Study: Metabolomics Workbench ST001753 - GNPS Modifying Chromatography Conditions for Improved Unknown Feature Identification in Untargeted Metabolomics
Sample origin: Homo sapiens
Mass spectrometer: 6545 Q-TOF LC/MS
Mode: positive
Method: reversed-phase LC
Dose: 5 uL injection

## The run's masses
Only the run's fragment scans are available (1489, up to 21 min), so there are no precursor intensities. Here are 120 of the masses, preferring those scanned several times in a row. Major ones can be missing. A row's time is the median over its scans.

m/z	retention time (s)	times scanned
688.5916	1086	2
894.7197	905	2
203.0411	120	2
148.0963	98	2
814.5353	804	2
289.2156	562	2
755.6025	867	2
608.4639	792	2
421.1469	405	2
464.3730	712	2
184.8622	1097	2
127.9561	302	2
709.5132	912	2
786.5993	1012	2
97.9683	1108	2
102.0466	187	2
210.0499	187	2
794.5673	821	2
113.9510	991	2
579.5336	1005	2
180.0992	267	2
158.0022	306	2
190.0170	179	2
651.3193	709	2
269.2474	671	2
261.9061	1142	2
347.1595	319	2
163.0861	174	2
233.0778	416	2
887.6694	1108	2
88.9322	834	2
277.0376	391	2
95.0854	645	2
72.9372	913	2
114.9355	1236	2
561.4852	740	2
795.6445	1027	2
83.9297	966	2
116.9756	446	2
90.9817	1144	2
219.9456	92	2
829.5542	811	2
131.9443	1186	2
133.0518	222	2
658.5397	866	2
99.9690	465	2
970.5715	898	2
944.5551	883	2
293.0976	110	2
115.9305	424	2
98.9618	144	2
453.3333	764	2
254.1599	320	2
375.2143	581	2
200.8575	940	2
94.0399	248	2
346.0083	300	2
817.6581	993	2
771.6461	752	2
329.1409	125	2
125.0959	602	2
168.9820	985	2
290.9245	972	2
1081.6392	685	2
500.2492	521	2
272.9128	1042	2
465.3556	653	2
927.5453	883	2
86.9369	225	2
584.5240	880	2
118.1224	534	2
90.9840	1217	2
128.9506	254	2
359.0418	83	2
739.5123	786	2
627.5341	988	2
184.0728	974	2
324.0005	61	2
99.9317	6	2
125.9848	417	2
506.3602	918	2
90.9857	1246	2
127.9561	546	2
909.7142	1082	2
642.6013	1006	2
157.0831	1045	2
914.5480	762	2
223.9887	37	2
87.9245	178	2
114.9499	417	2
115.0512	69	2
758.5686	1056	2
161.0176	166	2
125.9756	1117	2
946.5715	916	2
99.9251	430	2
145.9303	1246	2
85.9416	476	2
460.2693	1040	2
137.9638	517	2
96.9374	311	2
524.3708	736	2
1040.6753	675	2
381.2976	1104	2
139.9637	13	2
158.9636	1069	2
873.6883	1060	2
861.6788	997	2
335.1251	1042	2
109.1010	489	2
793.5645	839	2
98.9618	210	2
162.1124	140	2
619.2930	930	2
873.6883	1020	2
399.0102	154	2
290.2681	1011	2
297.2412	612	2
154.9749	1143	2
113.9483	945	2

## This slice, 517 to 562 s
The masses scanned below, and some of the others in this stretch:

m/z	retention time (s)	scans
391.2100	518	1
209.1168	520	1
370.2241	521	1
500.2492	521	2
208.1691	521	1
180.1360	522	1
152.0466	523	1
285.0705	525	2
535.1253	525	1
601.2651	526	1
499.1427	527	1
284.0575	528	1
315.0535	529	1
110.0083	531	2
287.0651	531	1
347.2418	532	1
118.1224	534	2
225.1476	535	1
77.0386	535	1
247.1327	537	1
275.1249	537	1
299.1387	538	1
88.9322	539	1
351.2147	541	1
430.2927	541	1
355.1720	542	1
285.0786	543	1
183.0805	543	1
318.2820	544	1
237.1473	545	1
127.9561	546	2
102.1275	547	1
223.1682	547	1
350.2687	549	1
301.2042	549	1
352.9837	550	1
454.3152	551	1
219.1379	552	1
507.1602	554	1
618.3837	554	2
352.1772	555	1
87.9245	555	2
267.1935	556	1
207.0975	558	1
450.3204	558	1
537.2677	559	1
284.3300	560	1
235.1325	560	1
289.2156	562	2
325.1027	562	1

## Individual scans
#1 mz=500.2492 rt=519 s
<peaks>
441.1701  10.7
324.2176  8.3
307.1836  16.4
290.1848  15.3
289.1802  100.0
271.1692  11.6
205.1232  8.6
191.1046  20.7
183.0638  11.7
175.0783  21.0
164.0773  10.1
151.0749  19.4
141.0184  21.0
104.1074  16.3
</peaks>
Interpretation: Best ion formula, uncertain: C24H38NO10+.
Peak formulas, by exact mass: 141.0184 = C6H5O4+; 151.0749 = C9H11O2+; 183.0638 = C9H11O4+; 205.1232 = C13H17O2+; 271.1692 = C18H23O2+; 289.1802 = C18H25O3+; 324.2176 = C18H30NO4+ (loss of C6H8O6)

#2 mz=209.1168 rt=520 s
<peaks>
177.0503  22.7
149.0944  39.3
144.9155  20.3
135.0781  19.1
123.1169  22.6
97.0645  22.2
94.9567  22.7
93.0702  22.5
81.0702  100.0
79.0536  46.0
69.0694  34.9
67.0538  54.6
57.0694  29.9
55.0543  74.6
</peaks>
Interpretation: Ion formula C12H17O3+; adduct and structure open.
Peak formulas, by exact mass: 55.0543 = C4H7+ (loss of C8H10O3); 57.0694 = C4H9+ (loss of C8H8O3); 67.0538 = C5H7+ (loss of C7H10O3); 69.0694 = C5H9+ (loss of C7H8O3); 79.0536 = C6H7+ (loss of C6H10O3); 81.0702 = C6H9+ (loss of C6H8O3); 93.0702 = C7H9+ (loss of C5H8O3); 97.0645 = C6H9O+ (loss of C6H8O2); 123.1169 = C9H15+ (loss of C3H2O3)

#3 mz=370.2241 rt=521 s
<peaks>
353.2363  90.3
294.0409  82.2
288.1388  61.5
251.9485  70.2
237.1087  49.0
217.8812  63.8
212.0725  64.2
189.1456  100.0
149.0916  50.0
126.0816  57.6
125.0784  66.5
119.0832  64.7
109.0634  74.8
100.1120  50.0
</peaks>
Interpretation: Fragments with one fitting formula: 149.0916 C5H13N2O3+, 100.1120 C6H14N+.

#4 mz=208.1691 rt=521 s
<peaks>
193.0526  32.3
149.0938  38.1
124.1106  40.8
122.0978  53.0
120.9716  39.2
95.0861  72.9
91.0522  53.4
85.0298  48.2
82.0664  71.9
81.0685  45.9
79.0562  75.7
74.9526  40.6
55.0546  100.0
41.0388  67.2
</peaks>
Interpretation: Best ion formula, uncertain: C13H22NO+. Some main peaks are unassigned, so the spectrum may be mixed.

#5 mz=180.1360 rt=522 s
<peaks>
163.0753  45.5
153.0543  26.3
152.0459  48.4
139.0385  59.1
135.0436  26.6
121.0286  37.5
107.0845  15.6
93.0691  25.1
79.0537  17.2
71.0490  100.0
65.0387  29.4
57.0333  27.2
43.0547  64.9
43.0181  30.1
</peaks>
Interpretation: Ion C9H19NNaO+, likely [M+Na]+ of C9H19NO; structure open. This ion alone may not settle the call.
Peak formulas, by exact mass: 43.0181 = C2H3O+ (loss of C7H16NNa); 43.0547 = C3H7+ (loss of C6H12NNaO); 57.0333 = C3H5O+ (loss of C6H14NNa); 65.0387 = C5H5+; 71.0490 = C4H7O+ (loss of C5H12NNa); 79.0537 = C6H7+; 93.0691 = C7H9+; 107.0845 = C8H11+

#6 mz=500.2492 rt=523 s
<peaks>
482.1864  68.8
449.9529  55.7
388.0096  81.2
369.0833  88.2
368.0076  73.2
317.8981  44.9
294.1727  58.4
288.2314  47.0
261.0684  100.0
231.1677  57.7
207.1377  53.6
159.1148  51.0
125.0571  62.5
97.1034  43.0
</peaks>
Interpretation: Best ion formula, uncertain: C24H38NO10+. A better scan would help confirm this. Some main peaks are unassigned, so the spectrum may be mixed.

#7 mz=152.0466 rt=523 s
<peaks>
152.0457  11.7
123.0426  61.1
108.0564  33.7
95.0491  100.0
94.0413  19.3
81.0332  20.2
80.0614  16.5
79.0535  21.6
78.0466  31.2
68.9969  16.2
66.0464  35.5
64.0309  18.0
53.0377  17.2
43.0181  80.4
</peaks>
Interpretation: Neutral losses: CO2 to 108.0564, C2H2O3 to 78.0466, C3H2O3 to 66.0464. Fragments with one fitting formula: 43.0181 C2H3O+.

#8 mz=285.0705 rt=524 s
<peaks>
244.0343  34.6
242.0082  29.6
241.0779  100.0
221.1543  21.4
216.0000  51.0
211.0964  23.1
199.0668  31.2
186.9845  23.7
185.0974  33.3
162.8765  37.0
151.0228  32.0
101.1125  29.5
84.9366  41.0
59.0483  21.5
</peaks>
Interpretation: Fragments with one fitting formula: 59.0483 C3H7O+.

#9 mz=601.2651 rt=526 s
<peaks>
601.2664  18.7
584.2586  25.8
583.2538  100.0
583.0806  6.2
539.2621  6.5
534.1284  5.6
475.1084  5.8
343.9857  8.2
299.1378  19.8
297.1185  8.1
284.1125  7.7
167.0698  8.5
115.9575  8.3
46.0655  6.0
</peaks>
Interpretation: Neutral losses: H2O to 583.2538. Fragments with one fitting formula: 46.0655 C2H8N+. Candidate ion formulas, none certain: C33H37N4O7+ 0.16.

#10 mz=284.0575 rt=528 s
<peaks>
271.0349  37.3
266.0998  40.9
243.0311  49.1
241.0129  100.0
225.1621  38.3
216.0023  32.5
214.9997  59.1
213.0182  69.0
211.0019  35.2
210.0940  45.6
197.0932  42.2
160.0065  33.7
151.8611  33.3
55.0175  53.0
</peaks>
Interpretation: Fragments with one fitting formula: 55.0175 C3H3O+.

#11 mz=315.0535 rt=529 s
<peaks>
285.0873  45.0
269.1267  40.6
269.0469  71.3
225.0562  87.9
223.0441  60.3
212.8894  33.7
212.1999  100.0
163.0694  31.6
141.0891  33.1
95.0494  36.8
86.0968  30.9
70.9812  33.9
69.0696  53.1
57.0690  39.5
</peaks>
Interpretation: Neutral losses: CH2O2 to 269.0469. Fragments with one fitting formula: 86.0968 C5H12N+, 69.0696 C5H9+, 57.0690 C4H9+. Often a marker: 86.0968 (leucine or isoleucine immonium); isomers are possible.

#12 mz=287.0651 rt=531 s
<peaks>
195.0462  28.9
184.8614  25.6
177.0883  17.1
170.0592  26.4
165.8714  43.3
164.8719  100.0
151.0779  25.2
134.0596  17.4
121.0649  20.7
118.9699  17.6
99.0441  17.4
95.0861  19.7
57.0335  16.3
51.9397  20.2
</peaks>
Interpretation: Fragments with one fitting formula: 57.0335 C3H5O+.

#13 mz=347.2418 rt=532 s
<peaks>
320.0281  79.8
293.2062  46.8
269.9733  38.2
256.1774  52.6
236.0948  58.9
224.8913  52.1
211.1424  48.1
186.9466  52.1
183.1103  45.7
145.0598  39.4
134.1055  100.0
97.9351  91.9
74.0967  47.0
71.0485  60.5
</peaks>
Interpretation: Neutral losses: C3H9NO2 to 256.1774. Fragments with one fitting formula: 145.0598 C5H9N2O3+, 74.0967 C4H12N+.

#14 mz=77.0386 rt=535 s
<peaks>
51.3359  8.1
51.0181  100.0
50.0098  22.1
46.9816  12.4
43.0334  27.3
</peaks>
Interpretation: Best ion formula, uncertain: C6H5+. Possibly formed in the source. Some main peaks are unassigned, so the spectrum may be mixed.

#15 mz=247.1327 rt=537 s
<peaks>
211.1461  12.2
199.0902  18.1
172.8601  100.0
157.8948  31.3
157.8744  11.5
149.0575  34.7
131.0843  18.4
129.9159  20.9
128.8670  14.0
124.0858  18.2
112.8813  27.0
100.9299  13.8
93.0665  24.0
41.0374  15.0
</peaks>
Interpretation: Fragments with one fitting formula: 41.0374 C3H5+.

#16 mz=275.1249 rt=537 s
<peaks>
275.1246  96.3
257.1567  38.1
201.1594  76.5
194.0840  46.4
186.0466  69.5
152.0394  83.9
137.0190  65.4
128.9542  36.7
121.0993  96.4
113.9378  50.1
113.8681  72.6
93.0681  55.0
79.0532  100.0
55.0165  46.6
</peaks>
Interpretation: Best ion formula, uncertain: C14H20NaO4+. Some main peaks are unassigned, so the spectrum may be mixed.

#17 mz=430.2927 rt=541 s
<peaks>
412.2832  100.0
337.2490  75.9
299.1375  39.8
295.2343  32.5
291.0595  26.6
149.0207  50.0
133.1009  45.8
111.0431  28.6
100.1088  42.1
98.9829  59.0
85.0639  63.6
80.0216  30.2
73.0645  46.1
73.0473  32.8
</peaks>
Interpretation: Neutral losses: H2O to 412.2832. Fragments with one fitting formula: 133.1009 C10H13+.

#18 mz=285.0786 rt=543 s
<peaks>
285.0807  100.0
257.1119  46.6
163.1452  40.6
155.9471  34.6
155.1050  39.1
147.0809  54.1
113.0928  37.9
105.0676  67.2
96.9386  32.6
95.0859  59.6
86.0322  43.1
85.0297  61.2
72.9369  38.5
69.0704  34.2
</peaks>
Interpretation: Fragments with one fitting formula: 95.0859 C7H11+, 69.0704 C5H9+.

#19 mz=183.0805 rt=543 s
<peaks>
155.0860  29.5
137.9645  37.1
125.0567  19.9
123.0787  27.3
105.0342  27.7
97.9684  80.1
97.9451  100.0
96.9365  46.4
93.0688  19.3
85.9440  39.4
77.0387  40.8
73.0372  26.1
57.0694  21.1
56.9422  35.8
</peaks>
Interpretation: Best ion formula, uncertain: C13H11O+. Some main peaks are unassigned, so the spectrum may be mixed.

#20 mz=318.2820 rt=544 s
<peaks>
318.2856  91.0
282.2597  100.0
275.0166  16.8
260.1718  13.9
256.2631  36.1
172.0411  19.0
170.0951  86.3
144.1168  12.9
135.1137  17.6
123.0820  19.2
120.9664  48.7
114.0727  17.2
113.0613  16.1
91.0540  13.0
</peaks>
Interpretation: Neutral losses: 2 H2O to 282.2597. Fragments with one fitting formula: 91.0540 C7H7+.

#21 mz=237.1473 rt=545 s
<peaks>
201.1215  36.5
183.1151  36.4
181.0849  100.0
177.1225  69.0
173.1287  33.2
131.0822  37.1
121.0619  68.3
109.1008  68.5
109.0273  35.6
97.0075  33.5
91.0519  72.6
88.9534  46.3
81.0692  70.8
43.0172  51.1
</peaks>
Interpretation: Best ion formula, uncertain: C14H21O3+. The call may need more than this one scan. Some main peaks are unassigned, so the spectrum may be mixed.

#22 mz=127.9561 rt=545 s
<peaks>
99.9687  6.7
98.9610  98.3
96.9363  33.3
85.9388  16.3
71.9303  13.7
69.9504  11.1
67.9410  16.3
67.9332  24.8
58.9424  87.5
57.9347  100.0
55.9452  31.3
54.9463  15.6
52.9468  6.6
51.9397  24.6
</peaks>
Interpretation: Likely inorganic or metal-containing ion.

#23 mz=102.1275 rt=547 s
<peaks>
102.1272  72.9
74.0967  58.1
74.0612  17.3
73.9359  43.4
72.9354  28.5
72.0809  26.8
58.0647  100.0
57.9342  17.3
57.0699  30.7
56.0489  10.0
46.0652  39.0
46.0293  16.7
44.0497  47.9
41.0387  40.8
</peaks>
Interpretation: Ion C6H16N+, likely [M+H]+ of C6H15N; structure open.
Structure candidates for C6H15N [M+H]+, most likely first: Triethylamine, CCN(CC)CC (46%); something else (54%)
Peak formulas, by exact mass: 41.0387 = C3H5+; 44.0497 = C2H6N+ (loss of C4H10); 46.0652 = C2H8N+ (loss of C4H8); 57.0699 = C4H9+ (loss of C2H7N); 58.0647 = C3H8N+ (loss of C3H8); 72.0809 = C4H10N+ (loss of C2H6); 74.0967 = C4H12N+ (loss of C2H4); 102.1272 = C6H16N+ precursor

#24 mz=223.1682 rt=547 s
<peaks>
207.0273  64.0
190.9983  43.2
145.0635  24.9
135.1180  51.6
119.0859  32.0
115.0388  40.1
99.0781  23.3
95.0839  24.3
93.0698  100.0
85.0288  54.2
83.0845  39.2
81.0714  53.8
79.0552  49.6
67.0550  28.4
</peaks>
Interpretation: Best ion formula, uncertain: C14H23O2+. Some main peaks are unassigned, so the spectrum may be mixed.

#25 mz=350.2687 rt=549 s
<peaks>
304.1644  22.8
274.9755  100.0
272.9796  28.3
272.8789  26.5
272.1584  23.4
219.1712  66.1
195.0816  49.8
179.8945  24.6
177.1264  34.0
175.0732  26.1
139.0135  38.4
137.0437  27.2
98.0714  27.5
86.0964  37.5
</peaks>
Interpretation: Fragments with one fitting formula: 86.0964 C5H12N+. Often a marker: 86.0964 (leucine or isoleucine immonium); isomers are possible.

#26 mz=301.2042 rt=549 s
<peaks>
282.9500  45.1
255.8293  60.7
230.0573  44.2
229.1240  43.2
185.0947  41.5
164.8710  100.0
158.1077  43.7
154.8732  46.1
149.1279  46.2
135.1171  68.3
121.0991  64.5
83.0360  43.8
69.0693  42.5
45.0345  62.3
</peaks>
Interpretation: Fragments with one fitting formula: 135.1171 C10H15+, 69.0693 C5H9+, 45.0345 C2H5O+.

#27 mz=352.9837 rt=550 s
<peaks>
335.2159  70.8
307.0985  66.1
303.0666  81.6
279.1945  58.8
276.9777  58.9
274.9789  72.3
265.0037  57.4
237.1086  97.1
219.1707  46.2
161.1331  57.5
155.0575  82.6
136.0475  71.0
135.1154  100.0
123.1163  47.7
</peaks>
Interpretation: Fragments with one fitting formula: 123.1163 C9H15+.

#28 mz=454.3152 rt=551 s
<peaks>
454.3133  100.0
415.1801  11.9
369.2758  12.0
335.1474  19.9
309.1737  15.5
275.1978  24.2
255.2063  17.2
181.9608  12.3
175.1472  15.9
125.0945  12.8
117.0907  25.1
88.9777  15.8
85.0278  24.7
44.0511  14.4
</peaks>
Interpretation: Fragments with one fitting formula: 85.0278 C4H5O2+.

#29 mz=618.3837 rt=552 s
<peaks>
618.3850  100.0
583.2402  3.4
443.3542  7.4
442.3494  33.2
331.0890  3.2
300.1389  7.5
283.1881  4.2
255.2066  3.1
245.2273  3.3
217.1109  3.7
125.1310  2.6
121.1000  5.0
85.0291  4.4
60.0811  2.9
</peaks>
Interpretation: Neutral losses: C6H8O6 to 442.3494. Fragments with one fitting formula: 85.0291 C4H5O2+, 60.0811 C3H10N+.

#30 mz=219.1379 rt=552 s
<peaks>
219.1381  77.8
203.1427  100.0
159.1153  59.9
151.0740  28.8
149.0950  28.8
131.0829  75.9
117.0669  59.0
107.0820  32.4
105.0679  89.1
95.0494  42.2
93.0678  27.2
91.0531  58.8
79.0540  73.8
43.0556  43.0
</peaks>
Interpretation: Ion formula C14H19O2+; adduct and structure open.

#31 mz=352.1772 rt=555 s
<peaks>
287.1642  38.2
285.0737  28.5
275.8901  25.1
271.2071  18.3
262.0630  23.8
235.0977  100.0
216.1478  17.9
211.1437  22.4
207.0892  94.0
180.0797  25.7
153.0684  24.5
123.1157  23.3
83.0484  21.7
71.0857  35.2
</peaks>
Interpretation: [M+H]+ of C19H21N5O2; best candidate, uncertain: CC(C)C(NCc1ccc(-c2ccccc2-c2nn[nH]n2)cc1)C(=O)O.

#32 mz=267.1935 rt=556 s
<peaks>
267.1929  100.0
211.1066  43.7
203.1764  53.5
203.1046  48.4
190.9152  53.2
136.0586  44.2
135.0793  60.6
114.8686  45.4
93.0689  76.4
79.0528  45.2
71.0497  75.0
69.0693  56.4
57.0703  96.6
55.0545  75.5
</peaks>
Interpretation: Best ion formula, uncertain: C16H27O3+. The call may need more than this one scan.

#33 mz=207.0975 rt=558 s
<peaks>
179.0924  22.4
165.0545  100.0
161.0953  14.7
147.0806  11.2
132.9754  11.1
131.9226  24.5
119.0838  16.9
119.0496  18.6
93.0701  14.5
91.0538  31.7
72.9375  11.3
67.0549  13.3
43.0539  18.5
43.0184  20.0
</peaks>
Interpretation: Best ion formula, uncertain: C10H16NaO3+. The call may need more than this one scan.

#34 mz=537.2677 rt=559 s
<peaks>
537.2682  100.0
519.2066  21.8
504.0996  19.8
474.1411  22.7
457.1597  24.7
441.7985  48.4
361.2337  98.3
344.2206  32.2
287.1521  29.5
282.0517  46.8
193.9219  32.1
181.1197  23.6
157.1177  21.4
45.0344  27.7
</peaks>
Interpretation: Neutral losses: C6H8O6 to 361.2337. Fragments with one fitting formula: 45.0344 C2H5O+.

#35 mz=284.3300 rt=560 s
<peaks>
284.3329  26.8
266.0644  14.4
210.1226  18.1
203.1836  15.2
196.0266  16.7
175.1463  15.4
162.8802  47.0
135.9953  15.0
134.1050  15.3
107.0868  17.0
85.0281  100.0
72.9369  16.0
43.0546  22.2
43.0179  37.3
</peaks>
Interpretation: Fragments with one fitting formula: 43.0546 C3H7+, 43.0179 C2H3O+.

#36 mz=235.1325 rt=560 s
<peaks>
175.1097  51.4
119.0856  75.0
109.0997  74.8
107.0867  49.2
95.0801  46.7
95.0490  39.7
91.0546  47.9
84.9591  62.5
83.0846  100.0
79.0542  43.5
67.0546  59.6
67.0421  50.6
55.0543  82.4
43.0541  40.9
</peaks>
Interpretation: Ion C14H19O3+, likely [M+H]+ of C14H18O3; structure open.

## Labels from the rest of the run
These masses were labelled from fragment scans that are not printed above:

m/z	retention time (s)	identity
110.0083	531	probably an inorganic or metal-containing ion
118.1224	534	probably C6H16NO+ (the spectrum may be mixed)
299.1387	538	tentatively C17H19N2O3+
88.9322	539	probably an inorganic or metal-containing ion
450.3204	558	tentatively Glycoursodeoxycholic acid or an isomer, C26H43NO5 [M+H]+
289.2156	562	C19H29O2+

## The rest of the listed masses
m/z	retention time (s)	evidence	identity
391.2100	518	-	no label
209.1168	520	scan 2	C12H17O3+
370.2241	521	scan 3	no label
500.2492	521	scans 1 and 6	tentatively C24H38NO10+
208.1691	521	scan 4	tentatively C13H22NO+ (the spectrum may be mixed)
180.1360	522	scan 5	probably C9H19NO [M+Na]+
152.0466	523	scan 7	no label
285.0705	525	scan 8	no label
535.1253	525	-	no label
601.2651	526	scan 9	no label
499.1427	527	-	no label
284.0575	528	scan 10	no label
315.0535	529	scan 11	no label
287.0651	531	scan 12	no label
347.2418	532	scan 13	no label
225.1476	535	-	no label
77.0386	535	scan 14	tentatively C6H5+ (the spectrum may be mixed)
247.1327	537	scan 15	no label
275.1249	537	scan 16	tentatively C14H20NaO4+ (the spectrum may be mixed)
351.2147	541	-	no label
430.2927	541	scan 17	no label
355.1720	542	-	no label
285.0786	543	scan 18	no label
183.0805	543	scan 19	tentatively C13H11O+ (the spectrum may be mixed)
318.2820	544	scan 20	no label
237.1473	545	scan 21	tentatively C14H21O3+ (the spectrum may be mixed)
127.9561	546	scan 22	probably an inorganic or metal-containing ion
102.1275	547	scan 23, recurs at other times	probably C6H15N [M+H]+ (perhaps background, or a peak's tail)
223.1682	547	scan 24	tentatively C14H23O2+ (the spectrum may be mixed)
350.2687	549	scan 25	no label
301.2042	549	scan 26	no label
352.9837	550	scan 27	no label
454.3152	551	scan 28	no label
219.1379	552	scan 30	probably C14H19O2+
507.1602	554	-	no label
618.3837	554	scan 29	no label
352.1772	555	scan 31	tentatively CC(C)C(NCc1ccc(-c2ccccc2-c2nn[nH]n2)cc1)C(=O)O, C19H21N5O2 [M+H]+
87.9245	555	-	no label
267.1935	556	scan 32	tentatively C16H27O3+
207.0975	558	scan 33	tentatively C10H16NaO3+
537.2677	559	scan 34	no label
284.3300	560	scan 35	no label
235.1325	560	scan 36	probably C14H18O3 [M+H]+
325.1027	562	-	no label